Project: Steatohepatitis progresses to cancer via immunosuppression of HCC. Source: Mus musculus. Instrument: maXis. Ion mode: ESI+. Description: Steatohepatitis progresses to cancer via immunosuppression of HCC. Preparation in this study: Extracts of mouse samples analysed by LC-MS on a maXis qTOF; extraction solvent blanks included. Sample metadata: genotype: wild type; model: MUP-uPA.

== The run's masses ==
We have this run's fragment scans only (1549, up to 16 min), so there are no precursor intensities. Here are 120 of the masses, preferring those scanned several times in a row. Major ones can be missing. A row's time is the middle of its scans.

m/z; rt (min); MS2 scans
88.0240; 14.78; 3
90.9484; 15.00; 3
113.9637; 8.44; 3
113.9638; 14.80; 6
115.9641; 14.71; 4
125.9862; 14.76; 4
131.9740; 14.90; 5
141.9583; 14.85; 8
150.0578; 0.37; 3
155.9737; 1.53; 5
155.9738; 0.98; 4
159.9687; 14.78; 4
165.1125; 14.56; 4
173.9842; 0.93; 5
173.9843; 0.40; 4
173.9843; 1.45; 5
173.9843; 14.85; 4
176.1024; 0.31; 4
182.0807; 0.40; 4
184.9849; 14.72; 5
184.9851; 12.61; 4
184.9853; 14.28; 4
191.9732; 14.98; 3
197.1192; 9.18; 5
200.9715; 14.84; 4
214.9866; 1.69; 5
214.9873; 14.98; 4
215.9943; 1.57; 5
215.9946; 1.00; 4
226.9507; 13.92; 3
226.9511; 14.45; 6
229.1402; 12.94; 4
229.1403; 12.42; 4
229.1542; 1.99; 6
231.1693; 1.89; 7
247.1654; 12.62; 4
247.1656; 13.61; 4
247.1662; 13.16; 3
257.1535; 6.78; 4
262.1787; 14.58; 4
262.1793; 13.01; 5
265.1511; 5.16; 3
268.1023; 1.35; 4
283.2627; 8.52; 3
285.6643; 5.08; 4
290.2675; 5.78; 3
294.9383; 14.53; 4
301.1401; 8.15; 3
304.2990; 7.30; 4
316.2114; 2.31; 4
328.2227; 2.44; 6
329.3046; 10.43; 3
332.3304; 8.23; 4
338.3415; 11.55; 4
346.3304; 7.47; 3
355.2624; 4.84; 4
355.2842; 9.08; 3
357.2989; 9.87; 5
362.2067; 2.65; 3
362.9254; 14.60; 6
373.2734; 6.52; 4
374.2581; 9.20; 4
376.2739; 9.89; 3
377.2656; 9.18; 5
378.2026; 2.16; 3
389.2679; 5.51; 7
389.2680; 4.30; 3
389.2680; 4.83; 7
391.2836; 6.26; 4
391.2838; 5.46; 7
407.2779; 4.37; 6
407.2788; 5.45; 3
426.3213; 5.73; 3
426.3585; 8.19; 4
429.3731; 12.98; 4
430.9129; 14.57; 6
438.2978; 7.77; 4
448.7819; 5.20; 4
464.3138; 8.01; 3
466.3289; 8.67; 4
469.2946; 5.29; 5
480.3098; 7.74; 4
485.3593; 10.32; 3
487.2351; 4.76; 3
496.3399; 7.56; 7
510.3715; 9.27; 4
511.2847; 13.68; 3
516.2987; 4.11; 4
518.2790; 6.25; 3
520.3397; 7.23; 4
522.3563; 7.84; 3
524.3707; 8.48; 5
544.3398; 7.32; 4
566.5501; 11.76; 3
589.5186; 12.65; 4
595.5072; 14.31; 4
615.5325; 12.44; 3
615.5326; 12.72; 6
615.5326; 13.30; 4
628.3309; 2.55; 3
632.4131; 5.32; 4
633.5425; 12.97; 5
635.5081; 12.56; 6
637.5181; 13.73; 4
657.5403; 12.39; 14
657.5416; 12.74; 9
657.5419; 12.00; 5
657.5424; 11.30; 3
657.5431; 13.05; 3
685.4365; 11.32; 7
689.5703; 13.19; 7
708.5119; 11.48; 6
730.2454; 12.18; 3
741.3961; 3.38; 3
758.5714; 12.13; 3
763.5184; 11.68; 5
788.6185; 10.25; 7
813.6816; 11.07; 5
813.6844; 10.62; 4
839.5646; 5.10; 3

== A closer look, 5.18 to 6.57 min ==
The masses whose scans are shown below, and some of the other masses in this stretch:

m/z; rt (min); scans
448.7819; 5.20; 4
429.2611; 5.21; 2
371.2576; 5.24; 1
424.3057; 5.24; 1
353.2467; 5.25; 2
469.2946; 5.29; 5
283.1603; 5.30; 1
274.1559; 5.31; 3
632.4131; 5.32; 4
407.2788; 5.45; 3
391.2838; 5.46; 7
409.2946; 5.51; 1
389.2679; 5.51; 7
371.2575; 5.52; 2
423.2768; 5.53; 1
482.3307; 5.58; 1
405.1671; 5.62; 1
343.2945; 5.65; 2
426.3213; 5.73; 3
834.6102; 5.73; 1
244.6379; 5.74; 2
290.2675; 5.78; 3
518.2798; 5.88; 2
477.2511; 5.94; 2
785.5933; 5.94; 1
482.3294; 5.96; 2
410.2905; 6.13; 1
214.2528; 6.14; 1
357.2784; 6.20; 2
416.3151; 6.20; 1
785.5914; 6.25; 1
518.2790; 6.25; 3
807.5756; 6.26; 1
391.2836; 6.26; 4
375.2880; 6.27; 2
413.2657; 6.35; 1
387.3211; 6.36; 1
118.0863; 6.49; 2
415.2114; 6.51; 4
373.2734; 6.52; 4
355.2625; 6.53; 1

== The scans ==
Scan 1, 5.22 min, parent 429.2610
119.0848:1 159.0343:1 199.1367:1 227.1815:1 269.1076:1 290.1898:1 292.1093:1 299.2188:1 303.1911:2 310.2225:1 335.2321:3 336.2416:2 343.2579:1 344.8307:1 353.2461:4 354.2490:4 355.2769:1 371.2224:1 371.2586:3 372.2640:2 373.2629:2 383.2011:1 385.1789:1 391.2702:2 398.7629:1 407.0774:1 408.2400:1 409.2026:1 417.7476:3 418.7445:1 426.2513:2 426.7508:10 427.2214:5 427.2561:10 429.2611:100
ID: The ion is C24H38NaO5+. Another ion of the same compound would help confirm this.

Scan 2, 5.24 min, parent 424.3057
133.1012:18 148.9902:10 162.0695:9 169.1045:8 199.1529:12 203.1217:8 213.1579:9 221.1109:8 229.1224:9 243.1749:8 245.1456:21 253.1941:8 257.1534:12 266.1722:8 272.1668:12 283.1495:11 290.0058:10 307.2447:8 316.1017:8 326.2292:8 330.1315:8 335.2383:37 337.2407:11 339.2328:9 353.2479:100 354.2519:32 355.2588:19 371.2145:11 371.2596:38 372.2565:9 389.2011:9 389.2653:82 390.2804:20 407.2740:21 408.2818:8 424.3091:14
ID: Best ion formula, uncertain: C24H42NO5+. Likely class: Steroids and steroid derivatives.
Ranked candidates for C24H38O5 [M+NH4]+: 7-Ketodeoxycholic acid, CC(CCC(=O)O)C1CCC2C3C(=O)CC4CC(O)CCC4(C)C3CC(O)C12C 0.07 | 3beta,7alpha,12alpha-Trihydroxychol-5-en-24-oic Acid, CC(CCC(=O)O)C1CCC2C3C(O)C=C4CC(O)CCC4(C)C3CC(O)C12C 0.06 | not listed 0.87
Fragment ions: 424.3091: precursor | 389.2653: C24H37O4+ (loss of H2O + NH3) | 372.2565: C23H34NO3+ | 371.2596: C24H35O3+ (loss of 2 H2O + NH3) | 353.2479: C24H33O2+ | 339.2328: C23H31O2+ | 335.2383: C24H31O+ | 326.2292: C18H32NO4+ (loss of C6H10O) | 266.1722: C15H24NO3+ | 229.1224: C15H17O2+ | 133.1012: C10H13+

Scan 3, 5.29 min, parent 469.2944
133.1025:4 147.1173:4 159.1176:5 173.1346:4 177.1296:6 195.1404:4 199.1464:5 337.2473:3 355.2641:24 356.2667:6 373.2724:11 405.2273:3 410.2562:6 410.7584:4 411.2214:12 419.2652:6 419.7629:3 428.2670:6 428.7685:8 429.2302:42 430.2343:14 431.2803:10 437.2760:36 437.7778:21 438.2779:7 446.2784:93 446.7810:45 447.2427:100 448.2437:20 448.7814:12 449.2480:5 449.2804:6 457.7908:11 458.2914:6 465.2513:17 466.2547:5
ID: Best ion formula, uncertain: C29H41O5+. Another ion of the same compound would help confirm this. Much of the strong signal is not assigned to this ion.

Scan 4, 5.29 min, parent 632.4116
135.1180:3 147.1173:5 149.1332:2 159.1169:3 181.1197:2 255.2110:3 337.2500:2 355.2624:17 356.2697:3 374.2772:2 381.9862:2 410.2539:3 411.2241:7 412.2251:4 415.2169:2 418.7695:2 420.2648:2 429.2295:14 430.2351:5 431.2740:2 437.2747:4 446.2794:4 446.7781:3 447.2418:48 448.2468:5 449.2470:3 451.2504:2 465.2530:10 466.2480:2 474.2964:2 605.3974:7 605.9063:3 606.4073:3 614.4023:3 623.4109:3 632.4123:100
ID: Precursor loses HCN to 605.3974. Low-mass fragments fit 159.1169 C12H15+, 147.1173 C11H15+, 135.1180 C10H15+.

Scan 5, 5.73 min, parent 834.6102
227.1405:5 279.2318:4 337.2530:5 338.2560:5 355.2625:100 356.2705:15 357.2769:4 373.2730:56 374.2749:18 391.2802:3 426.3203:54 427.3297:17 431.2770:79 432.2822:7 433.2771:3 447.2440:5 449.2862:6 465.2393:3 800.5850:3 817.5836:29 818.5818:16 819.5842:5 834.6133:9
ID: The ion is C48H84NO10+.
Fragment ions: 834.6133: precursor | 818.5818: C47H80NO10+ (loss of CH4) | 817.5836: C48H81O10+ (loss of NH3) | 426.3203: C24H44NO5+ | 373.2730: C24H37O3+ | 355.2625: C24H35O2+ | 338.2560: C16H36NO6+ | 337.2530: C24H33O+ | 227.1405: C16H19O+

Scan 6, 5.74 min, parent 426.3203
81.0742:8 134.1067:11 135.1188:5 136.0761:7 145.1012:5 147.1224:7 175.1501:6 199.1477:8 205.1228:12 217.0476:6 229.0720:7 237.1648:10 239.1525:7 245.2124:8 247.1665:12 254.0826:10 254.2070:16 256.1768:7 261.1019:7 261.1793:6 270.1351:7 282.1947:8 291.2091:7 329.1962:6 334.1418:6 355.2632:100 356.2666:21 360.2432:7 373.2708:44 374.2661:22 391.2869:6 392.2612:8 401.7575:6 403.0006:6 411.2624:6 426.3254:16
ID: The ion is C24H44NO5+.
Fragment ions: 426.3254: precursor | 391.2869: C24H39O4+ (loss of H2O + NH3) | 374.2661: C23H36NO3+ | 373.2708: C24H37O3+ (loss of 2 H2O + NH3) | 355.2632: C24H35O2+ | 270.1351: C13H20NO5+ | 245.2124: C14H29O3+ | 205.1228: C13H17O2+ | 199.1477: C15H19+ | 145.1012: C11H13+

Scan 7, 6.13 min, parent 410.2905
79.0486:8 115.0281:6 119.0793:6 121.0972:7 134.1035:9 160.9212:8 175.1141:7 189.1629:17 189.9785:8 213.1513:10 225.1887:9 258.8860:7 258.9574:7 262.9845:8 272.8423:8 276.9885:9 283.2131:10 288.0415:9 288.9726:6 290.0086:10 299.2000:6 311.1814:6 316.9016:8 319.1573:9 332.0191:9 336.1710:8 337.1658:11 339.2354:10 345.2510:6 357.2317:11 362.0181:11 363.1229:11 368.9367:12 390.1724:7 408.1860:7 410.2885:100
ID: Best ion formula, uncertain: C23H40NO5+.

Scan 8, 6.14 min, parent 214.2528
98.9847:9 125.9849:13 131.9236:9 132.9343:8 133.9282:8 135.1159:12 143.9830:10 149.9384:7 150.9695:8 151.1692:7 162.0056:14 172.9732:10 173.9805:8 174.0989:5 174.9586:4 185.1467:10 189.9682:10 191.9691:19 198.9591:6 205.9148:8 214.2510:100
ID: Best ion formula, uncertain: C14H32N+.

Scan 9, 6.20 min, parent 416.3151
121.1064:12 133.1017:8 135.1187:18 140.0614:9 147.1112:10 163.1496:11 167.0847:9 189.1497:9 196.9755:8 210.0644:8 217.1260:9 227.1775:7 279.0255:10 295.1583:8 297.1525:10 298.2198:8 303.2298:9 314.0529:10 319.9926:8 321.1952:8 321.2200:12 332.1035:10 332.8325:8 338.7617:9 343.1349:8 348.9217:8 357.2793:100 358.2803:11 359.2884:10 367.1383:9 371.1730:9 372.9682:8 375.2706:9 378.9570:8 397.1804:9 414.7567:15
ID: Best ion formula, uncertain: C26H42NO3+.
Fragment ions: 357.2793: C24H37O2+ (loss of C2H5NO) | 321.2200: C23H29O+ | 303.2298: C20H31O2+ | 227.1775: C17H23+ | 189.1497: C10H21O3+ | 167.0847: C13H11+ | 163.1496: C12H19+ | 133.1017: C10H13+

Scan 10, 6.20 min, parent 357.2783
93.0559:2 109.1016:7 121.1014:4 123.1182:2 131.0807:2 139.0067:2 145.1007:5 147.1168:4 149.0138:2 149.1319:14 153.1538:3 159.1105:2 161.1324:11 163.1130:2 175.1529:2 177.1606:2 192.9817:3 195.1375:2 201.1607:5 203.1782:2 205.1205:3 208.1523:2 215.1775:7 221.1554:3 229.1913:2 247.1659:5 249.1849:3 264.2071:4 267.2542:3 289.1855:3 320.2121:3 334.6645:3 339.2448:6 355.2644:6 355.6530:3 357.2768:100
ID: Best ion formula, uncertain: C24H37O2+.

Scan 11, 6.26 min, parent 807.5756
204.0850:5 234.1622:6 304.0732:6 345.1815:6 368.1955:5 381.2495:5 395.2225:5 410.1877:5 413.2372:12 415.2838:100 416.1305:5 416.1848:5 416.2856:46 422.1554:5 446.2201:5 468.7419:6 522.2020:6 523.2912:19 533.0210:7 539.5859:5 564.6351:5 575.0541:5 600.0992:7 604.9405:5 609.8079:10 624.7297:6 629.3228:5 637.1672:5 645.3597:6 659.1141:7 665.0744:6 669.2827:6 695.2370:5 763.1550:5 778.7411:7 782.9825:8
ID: The ion is C48H80NaO8+. A better scan would help confirm this.
Fragment ions: 381.2495: C18H37O8+

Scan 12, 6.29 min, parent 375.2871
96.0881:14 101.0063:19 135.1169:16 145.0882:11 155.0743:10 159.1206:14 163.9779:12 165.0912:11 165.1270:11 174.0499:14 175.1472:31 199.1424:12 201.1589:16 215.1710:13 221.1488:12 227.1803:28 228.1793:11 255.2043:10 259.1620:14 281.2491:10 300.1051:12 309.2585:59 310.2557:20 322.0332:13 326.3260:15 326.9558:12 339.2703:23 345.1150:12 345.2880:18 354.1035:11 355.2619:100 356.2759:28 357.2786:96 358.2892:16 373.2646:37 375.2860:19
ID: Best ion formula, uncertain: C24H39O3+.

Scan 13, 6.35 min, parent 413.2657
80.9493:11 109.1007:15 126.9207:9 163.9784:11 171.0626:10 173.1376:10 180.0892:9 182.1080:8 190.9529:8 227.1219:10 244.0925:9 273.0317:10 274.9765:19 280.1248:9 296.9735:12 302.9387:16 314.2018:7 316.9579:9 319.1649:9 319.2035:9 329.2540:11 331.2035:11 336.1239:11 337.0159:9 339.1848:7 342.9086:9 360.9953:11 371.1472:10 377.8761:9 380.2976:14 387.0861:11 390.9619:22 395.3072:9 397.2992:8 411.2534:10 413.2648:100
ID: Best ion formula, uncertain: C24H38NaO4+. A better scan would help confirm this. Much of the strong signal is not assigned to this ion.

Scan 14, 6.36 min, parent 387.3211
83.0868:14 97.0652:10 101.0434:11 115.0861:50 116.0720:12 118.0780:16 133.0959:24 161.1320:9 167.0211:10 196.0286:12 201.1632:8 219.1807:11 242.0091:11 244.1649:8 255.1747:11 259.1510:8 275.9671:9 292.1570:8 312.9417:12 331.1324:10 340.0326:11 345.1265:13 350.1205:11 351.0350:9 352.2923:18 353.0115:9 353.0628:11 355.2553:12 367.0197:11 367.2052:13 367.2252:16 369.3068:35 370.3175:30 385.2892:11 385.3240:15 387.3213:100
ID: Best ion formula, uncertain: C21H43N2O4+. A better scan would help confirm this.

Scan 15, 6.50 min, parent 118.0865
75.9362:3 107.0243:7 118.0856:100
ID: Best ion formula, uncertain: C5H12NO2+. A better scan would help confirm this.

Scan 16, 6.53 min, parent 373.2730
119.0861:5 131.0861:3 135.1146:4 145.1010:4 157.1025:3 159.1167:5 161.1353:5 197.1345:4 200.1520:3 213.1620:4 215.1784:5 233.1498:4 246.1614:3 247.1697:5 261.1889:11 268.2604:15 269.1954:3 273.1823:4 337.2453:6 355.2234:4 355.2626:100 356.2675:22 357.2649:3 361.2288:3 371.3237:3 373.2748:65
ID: Ion C24H37O3+, likely [M+H]+ of C24H36O3; structure open.
Fragment ions: 373.2748: precursor | 355.2626: C24H35O2+ (loss of H2O) | 273.1823: C18H25O2+ | 247.1697: C16H23O2+ | 215.1784: C16H23+ | 213.1620: C16H21+ | 159.1167: C12H15+ | 119.0861: C9H11+

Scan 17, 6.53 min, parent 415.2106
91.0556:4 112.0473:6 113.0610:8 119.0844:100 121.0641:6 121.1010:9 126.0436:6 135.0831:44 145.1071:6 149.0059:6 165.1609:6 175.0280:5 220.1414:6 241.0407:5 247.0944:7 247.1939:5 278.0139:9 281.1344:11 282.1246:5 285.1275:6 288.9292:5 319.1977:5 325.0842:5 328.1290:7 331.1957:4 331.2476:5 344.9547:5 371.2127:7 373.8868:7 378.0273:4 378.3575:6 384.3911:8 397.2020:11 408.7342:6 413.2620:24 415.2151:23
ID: Best ion formula, uncertain: C24H31O6+. A better scan would help confirm this.
Fragment ions: 415.2151: precursor | 397.2020: C24H29O5+ (loss of H2O) | 285.1275: C21H17O+ | 281.1344: C22H17+ | 247.0944: C14H15O4+ | 121.1010: C9H13+ | 121.0641: C8H9O+ | 119.0844: C9H11+ | 113.0610: C6H9O2+ | 91.0556: C7H7+

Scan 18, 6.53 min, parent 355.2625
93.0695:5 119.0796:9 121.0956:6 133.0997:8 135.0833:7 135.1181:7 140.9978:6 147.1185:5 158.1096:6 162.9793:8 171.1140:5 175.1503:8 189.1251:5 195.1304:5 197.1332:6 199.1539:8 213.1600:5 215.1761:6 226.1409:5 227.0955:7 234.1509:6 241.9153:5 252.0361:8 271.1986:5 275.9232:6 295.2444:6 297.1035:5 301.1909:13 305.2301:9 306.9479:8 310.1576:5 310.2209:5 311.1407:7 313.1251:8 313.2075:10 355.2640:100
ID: The ion is C24H35O2+. A better scan would help confirm this.

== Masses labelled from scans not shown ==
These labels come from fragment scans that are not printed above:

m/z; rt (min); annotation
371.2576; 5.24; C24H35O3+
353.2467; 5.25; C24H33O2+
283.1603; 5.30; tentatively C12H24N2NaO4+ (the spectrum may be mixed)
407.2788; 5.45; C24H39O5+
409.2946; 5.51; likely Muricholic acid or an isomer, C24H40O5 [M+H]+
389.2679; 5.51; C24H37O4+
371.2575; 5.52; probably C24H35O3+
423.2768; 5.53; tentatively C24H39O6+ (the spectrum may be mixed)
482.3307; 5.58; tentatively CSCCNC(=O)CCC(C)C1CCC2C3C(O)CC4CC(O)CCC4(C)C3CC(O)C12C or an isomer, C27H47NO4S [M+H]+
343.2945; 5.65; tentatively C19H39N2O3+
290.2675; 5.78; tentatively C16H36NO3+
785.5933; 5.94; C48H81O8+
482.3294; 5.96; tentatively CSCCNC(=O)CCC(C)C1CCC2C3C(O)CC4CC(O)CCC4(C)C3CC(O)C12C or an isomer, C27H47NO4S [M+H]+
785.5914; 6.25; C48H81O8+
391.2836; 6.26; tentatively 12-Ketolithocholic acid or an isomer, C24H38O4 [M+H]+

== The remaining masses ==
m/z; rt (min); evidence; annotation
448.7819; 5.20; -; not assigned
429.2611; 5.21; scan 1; probably C24H38NaO5+
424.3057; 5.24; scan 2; tentatively C24H42NO5+
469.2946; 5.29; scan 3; tentatively C29H41O5+ (the spectrum may be mixed)
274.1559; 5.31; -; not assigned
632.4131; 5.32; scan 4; not assigned
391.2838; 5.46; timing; probably [M+H-H2O]+ of the molecule that gives 409.2946 (likely Muricholic acid or an isomer)
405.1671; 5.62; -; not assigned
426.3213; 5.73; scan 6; C24H44NO5+
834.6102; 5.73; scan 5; C48H84NO10+
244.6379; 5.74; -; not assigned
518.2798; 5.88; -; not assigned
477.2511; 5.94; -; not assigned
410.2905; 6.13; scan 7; tentatively C23H40NO5+
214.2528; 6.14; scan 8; tentatively C14H32N+
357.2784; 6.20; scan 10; tentatively C24H37O2+
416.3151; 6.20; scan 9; tentatively C26H42NO3+
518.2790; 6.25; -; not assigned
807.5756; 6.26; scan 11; probably C48H80NaO8+
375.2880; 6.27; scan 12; tentatively C24H39O3+
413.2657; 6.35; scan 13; tentatively C24H38NaO4+ (the spectrum may be mixed)
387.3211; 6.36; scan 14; tentatively C21H43N2O4+
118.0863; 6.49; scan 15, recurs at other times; tentatively C5H12NO2+ (perhaps background, or a peak's tail)
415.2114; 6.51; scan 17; tentatively C24H31O6+
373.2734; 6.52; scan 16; probably C24H36O3 [M+H]+
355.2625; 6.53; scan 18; probably C24H35O2+

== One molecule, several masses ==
- At 5.51 min, 2 masses probably come from one molecule, likely Muricholic acid or an isomer (C24H40O5): 409.2946 [M+H]+ and 391.2838 [M+H-H2O]+.